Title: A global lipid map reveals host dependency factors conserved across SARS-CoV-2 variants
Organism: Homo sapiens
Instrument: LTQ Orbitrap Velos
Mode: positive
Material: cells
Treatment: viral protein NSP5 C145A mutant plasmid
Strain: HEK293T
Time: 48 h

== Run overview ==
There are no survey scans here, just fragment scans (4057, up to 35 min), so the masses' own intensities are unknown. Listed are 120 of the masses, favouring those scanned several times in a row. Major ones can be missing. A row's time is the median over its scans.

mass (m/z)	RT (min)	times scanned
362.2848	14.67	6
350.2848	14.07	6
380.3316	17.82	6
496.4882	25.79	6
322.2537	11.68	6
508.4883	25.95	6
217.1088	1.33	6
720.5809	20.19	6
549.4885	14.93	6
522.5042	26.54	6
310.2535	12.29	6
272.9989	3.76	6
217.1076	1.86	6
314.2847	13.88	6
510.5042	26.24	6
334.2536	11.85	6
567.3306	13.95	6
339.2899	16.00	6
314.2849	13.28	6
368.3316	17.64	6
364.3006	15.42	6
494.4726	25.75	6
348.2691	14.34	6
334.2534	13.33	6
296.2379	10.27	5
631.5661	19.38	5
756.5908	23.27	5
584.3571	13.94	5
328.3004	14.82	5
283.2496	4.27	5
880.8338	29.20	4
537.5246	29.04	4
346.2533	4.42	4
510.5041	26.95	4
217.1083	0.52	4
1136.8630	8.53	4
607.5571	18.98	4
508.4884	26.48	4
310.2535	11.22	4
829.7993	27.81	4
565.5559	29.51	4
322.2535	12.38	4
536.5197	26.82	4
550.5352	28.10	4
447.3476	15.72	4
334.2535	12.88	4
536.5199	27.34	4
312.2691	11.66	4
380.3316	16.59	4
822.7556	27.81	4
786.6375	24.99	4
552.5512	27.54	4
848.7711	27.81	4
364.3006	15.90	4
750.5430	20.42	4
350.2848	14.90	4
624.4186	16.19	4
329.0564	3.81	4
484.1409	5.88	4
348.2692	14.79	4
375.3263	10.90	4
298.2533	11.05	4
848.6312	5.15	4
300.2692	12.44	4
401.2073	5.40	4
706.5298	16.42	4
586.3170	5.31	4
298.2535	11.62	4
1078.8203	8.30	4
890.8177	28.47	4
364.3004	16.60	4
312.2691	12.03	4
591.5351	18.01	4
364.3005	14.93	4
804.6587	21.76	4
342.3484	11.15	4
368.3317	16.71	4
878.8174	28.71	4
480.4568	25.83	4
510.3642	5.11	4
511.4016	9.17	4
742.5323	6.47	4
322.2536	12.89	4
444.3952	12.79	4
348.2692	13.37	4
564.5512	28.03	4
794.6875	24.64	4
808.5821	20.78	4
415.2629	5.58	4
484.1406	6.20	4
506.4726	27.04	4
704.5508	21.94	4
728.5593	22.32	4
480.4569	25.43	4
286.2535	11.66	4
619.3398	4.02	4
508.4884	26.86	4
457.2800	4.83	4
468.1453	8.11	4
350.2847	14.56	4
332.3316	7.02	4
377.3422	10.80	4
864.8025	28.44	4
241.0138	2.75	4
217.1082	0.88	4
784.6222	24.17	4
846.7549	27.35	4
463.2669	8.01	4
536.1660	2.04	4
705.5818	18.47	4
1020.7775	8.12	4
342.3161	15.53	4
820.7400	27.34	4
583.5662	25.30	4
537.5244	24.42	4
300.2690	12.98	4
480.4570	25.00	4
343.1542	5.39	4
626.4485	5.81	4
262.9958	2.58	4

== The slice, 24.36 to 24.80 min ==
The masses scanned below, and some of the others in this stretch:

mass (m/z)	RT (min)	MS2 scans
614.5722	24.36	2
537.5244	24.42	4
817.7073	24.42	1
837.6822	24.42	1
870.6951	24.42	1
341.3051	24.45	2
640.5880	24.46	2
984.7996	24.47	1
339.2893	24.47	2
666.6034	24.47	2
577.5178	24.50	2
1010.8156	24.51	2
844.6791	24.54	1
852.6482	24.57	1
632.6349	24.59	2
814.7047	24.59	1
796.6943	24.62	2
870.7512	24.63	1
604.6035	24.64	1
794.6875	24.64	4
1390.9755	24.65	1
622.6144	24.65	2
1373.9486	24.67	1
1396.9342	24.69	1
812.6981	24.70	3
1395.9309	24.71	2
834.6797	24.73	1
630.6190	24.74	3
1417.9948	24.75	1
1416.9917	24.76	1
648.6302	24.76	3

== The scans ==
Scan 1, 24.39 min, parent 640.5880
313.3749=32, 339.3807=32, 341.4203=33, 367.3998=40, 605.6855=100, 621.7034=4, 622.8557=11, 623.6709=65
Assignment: Tentative composition C39H78NO5+. Much of the strong signal is not assigned to this ion.

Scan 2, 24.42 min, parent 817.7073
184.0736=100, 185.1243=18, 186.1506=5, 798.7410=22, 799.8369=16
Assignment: A weak lead: SM 42:1;O2, C47H95N2O6P, [M+H]+. What was isolated is the M+2 isotope of that ion. Confidence 0.66.

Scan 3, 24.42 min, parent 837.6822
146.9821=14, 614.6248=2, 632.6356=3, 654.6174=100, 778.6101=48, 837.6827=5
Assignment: Likely the lipid SM 42:1;O2 (C47H95N2O6P, [M+Na]+). Confidence 0.83.
Peak formulas, by exact mass: 146.9821 C2H5NaO4P+; 778.6101 C44H86NNaO6P+ loss of C3H9N; 837.6827 C47H95N2NaO6P+ (precursor)

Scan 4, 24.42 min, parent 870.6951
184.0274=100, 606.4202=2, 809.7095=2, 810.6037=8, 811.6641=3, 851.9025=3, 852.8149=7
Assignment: Tentative composition C50H97NO8P+.

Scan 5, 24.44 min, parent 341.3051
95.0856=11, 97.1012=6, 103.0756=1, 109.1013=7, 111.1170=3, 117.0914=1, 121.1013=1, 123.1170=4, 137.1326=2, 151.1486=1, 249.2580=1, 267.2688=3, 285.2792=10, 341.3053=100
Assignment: Composition C21H41O3+; not identified further. Confidence 1.00.
Peak formulas, by exact mass: 95.0856 C7H11+; 97.1012 C7H13+; 103.0756 C5H11O2+; 109.1013 C8H13+; 111.1170 C8H15+; 117.0914 C6H13O2+; 121.1013 C9H13+; 123.1170 C9H15+; 137.1326 C10H17+; 151.1486 C11H19+ loss of C10H22O3; 249.2580 C18H33+ loss of C3H8O3; 267.2688 C18H35O+ loss of C3H6O2; 285.2792 C18H37O2+ loss of C3H4O; 341.3053 C21H41O3+ (precursor)

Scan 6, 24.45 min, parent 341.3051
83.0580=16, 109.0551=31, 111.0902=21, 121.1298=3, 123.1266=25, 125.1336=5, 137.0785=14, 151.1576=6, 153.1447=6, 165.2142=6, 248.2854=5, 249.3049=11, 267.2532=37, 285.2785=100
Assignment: Tentative composition C21H41O3+. Much of the strong signal is not assigned to this ion.

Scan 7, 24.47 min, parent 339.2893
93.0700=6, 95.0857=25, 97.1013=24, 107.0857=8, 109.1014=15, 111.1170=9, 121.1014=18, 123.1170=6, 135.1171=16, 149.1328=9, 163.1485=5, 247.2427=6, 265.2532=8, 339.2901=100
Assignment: C21H39O3+; most likely C21H40O4 as [M+H-H2O]+. No structure assigned. Confidence 0.84.
Peak formulas, by exact mass: 93.0700 C7H9+; 95.0857 C7H11+; 97.1013 C7H13+; 107.0857 C8H11+; 109.1014 C8H13+; 111.1170 C8H15+; 121.1014 C9H13+; 123.1170 C9H15+; 135.1171 C10H15+; 149.1328 C11H17+ loss of C10H22O3; 163.1485 C12H19+ loss of C9H20O3; 247.2427 C18H31+ loss of C3H8O3; 265.2532 C18H33O+ loss of C3H6O2; 339.2901 C21H39O3+ (precursor)

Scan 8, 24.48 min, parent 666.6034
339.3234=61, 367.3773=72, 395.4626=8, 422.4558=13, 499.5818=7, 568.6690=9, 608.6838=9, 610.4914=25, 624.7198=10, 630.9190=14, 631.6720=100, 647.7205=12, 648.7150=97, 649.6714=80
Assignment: Tentative composition C41H80NO5+. A better scan would help confirm this. Much of the strong signal is not assigned to this ion.

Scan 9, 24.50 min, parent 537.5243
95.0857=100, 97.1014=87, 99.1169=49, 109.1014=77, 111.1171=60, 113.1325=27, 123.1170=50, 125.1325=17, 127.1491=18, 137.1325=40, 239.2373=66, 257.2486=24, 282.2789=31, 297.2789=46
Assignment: Candidate ion formulas, none certain: C35H69O3+, score 0.83. The first would be C35H68O3 as [M+H]+. If C35H69O3+: fragments: 297.2789 C19H37O2+, 257.2486 C16H33O2+, 239.2373 C16H31O+, 137.1325 C10H17+, 127.1491 C9H19+, 125.1325 C9H17+, 123.1170 C9H15+, 113.1325 C8H17+, 111.1171 C8H15+, 109.1014 C8H13+, 99.1169 C7H15+, 97.1014 C7H13+, 95.0857 C7H11+. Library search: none.

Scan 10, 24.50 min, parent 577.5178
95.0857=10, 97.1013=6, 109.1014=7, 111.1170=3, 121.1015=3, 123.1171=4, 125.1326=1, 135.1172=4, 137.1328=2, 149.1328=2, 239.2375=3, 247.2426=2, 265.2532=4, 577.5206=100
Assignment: Composition C37H69O4+; not identified further. Confidence 1.00.
Peak formulas, by exact mass: 95.0857 C7H11+; 97.1013 C7H13+; 109.1014 C8H13+; 111.1170 C8H15+; 121.1015 C9H13+; 123.1171 C9H15+; 125.1326 C9H17+; 135.1172 C10H15+; 137.1328 C10H17+; 149.1328 C11H17+; 239.2375 C16H31O+; 247.2426 C18H31+; 265.2532 C18H33O+; 577.5206 C37H69O4+ (precursor)

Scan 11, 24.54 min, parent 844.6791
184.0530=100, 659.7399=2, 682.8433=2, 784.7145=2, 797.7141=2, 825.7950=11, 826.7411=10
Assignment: Tentative composition C48H95NO8P+. A better scan would help confirm this. Confidence 0.70.

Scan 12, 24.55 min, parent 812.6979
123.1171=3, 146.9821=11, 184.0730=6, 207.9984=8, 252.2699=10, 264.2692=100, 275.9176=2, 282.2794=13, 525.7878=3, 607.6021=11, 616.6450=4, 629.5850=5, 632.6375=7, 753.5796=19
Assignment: hexosylceramide; HexCer 18:1;O2/24:0; C48H93NO8; [M+H]+.
Peak formulas, by exact mass: 252.2699 C17H34N+; 264.2692 C18H34N+; 282.2794 C18H36NO+; 607.6021 C40H79O3+; 632.6375 C42H82NO2+ loss of C6H12O6

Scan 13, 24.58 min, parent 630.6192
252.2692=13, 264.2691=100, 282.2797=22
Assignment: Level 3: Cer 18:1;O2/24:1 | C42H81NO3 | [M+H-H2O]+.
Peak formulas, by exact mass: 252.2692 C17H34N+; 264.2691 C18H34N+; 282.2797 C18H36NO+

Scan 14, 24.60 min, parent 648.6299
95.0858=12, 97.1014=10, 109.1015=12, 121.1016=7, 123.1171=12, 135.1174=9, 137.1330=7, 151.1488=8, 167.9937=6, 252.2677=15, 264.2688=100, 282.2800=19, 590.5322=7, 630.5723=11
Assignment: [M+H]+ of Cer 18:1;O2/24:1, C42H81NO3 (rule-based lipid annotation).
Peak formulas, by exact mass: 95.0858 C7H11+; 97.1014 C7H13+; 109.1015 C8H13+; 121.1016 C9H13+; 123.1171 C9H15+; 135.1174 C10H15+; 137.1330 C10H17+; 151.1488 C11H19+; 264.2688 C18H34N+; 282.2800 C18H36NO+

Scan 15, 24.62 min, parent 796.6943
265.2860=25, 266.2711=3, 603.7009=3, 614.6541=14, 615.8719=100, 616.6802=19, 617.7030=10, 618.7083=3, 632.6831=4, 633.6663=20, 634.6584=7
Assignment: Tentative composition C48H92NO7+. What was isolated is the M+2 isotope of that ion.

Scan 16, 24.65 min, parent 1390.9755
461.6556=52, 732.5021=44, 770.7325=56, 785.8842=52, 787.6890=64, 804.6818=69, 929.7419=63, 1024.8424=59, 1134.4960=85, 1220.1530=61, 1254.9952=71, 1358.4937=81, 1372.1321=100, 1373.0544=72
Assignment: Tentative composition C75H142NO17P2+. A better scan would help confirm this.

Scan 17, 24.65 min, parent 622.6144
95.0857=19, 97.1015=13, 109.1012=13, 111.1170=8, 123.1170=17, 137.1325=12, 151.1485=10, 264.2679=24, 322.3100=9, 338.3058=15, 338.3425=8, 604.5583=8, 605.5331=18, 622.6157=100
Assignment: Level 3: Cer 18:1;O2/22:0 | C40H79NO3 | [M+H]+.
Peak formulas, by exact mass: 95.0857 C7H11+; 97.1015 C7H13+; 109.1012 C8H13+; 111.1170 C8H15+; 123.1170 C9H15+; 137.1325 C10H17+; 151.1485 C11H19+; 264.2679 C18H34N+; 322.3100 C21H40NO+; 338.3058 C21H40NO2+; 338.3425 C22H44NO+; 622.6157 C40H80NO3+ (precursor)

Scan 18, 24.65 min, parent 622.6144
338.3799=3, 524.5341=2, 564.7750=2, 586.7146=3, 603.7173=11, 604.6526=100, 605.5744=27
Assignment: Composition C40H80NO3+; not identified further. A better scan would help confirm this. Much of the strong signal is not assigned to this ion.

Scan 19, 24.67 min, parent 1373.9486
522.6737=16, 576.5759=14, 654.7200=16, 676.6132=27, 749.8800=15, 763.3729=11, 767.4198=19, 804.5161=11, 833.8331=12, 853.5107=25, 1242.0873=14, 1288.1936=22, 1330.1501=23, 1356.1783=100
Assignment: Tentative composition C75H139O17P2+. Another ion of the same compound would help confirm this.

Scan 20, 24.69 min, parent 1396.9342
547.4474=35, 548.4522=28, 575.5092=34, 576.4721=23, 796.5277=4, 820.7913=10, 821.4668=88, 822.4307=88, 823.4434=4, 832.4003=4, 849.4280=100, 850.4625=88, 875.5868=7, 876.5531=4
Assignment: Tentative composition C75H138NaO17P2+. What was isolated is the M+1 isotope of that ion.

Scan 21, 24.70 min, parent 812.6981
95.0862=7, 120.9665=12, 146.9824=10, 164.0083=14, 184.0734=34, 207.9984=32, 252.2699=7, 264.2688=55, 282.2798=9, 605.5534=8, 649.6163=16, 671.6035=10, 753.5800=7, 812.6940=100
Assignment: [M+H]+ of HexCer 18:1;O2/24:0, C48H93NO8 (rule-based lipid annotation).
Peak formulas, by exact mass: 95.0862 C7H11+; 252.2699 C17H34N+; 264.2688 C18H34N+; 282.2798 C18H36NO+; 605.5534 C39H73O4+; 812.6940 C48H94NO8+ (precursor)

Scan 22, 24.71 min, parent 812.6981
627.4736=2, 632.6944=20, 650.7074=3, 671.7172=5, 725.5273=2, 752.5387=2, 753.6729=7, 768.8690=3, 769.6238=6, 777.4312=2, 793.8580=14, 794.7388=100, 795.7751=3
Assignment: Composition C48H94NO8+; not identified further. A better scan would help confirm this. Much of the strong signal is not assigned to this ion.

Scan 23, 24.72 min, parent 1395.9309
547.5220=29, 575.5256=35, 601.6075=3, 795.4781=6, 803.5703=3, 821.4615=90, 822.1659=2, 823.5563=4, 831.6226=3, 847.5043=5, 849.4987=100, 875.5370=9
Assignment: Tentative composition C75H138NaO17P2+. A better scan would help confirm this. Much of the strong signal is not assigned to this ion.

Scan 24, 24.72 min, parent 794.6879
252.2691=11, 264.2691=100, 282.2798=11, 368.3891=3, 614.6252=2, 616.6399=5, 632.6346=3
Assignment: C48H92NO7+; most likely C48H93NO8 as [M+H-H2O]+. No structure assigned. Confidence 0.99.
Peak formulas, by exact mass: 252.2691 C17H34N+; 264.2691 C18H34N+; 282.2798 C18H36NO+; 616.6399 C42H82NO+ loss of C6H10O6

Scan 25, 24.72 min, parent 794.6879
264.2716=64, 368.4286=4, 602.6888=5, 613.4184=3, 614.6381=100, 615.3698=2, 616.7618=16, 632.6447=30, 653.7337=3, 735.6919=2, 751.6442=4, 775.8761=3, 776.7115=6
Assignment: Composition C48H92NO7+; not identified further. A better scan would help confirm this.

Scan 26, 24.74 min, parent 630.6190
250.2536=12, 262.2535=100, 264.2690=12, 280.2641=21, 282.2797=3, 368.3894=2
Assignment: A weak lead: Cer 42:2;O2, C42H81NO3, [M+H-H2O]+. Confidence 0.65.
Peak formulas, by exact mass: 250.2536 C17H32N+; 262.2535 C18H32N+; 264.2690 C18H34N+; 280.2641 C18H34NO+

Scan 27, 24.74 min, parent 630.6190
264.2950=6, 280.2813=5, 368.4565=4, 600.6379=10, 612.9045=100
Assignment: Reads as inorganic or metal-containing ion. Confidence 0.80.

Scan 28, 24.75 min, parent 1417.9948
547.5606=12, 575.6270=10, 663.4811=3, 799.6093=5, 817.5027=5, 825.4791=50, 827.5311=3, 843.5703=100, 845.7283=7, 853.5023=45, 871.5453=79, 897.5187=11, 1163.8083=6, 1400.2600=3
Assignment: Tentative composition C77H144NO17P2+. What was isolated is the M+1 isotope of that ion.

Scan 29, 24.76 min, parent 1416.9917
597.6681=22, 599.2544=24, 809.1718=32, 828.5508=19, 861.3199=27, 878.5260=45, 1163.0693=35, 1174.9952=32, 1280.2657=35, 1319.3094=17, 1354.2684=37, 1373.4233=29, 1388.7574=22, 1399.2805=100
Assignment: Tentative composition C77H144NO17P2+. A better scan would help confirm this.

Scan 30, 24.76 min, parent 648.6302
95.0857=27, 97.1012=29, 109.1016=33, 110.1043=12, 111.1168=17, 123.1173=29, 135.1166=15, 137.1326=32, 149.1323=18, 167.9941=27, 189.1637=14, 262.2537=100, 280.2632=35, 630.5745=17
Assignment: Likely the lipid Cer 42:2;O2 (C42H81NO3, [M+H]+). Confidence 0.75.
Peak formulas, by exact mass: 95.0857 C7H11+; 97.1012 C7H13+; 109.1016 C8H13+; 111.1168 C8H15+; 123.1173 C9H15+; 135.1166 C10H15+; 137.1326 C10H17+; 149.1323 C11H17+; 189.1637 C14H21+; 262.2537 C18H32N+; 280.2632 C18H34NO+

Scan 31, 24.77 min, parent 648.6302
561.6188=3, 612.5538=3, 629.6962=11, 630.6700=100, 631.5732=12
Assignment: Reads as inorganic or metal-containing ion. Confidence 0.65.

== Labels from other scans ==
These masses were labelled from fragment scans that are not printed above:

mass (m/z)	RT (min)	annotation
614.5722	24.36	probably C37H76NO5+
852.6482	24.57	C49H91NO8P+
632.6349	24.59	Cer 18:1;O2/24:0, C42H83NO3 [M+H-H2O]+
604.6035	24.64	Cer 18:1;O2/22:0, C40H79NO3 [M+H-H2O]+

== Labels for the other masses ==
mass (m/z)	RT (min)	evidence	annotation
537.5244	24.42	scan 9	not assigned
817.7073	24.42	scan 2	perhaps an isotope peak of C47H96N2O6P+
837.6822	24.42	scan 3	likely SM 42:1;O2, C47H95N2O6P [M+Na]+
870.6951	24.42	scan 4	tentatively C50H97NO8P+
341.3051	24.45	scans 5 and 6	C21H41O3+
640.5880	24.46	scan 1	tentatively C39H78NO5+ (the spectrum may be mixed)
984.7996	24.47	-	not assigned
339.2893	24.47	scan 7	probably C21H40O4 [M+H-H2O]+
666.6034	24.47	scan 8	tentatively C41H80NO5+ (the spectrum may be mixed)
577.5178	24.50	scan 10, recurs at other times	C37H69O4+ (perhaps background, or a peak's tail)
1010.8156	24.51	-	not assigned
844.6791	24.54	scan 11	tentatively C48H95NO8P+
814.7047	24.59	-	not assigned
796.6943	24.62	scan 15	perhaps an isotope peak of C48H92NO7+
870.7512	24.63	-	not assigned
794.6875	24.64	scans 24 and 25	probably C48H93NO8 [M+H-H2O]+
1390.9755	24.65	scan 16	tentatively C75H142NO17P2+
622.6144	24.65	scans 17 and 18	Cer 18:1;O2/22:0, C40H79NO3 [M+H]+
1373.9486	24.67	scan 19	tentatively C75H139O17P2+
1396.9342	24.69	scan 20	perhaps an isotope peak of C75H138NaO17P2+
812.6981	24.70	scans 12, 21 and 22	HexCer 18:1;O2/24:0, C48H93NO8 [M+H]+
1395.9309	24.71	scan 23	tentatively C75H138NaO17P2+ (the spectrum may be mixed)
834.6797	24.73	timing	probably [M+Na]+ of the molecule that gives 812.6981 (HexCer 18:1;O2/24:0)
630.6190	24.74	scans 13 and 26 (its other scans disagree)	Cer 18:1;O2/24:1, C42H81NO3 [M+H-H2O]+
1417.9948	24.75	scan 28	perhaps an isotope peak of C77H144NO17P2+
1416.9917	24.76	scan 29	tentatively C77H144NO17P2+
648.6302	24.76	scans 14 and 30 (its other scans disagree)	Cer 18:1;O2/24:1, C42H81NO3 [M+H]+

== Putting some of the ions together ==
- At 24.70 min, 2 masses probably come from one molecule, HexCer 18:1;O2/24:0 (C48H93NO8): 812.6981 [M+H]+ and 834.6797 [M+Na]+.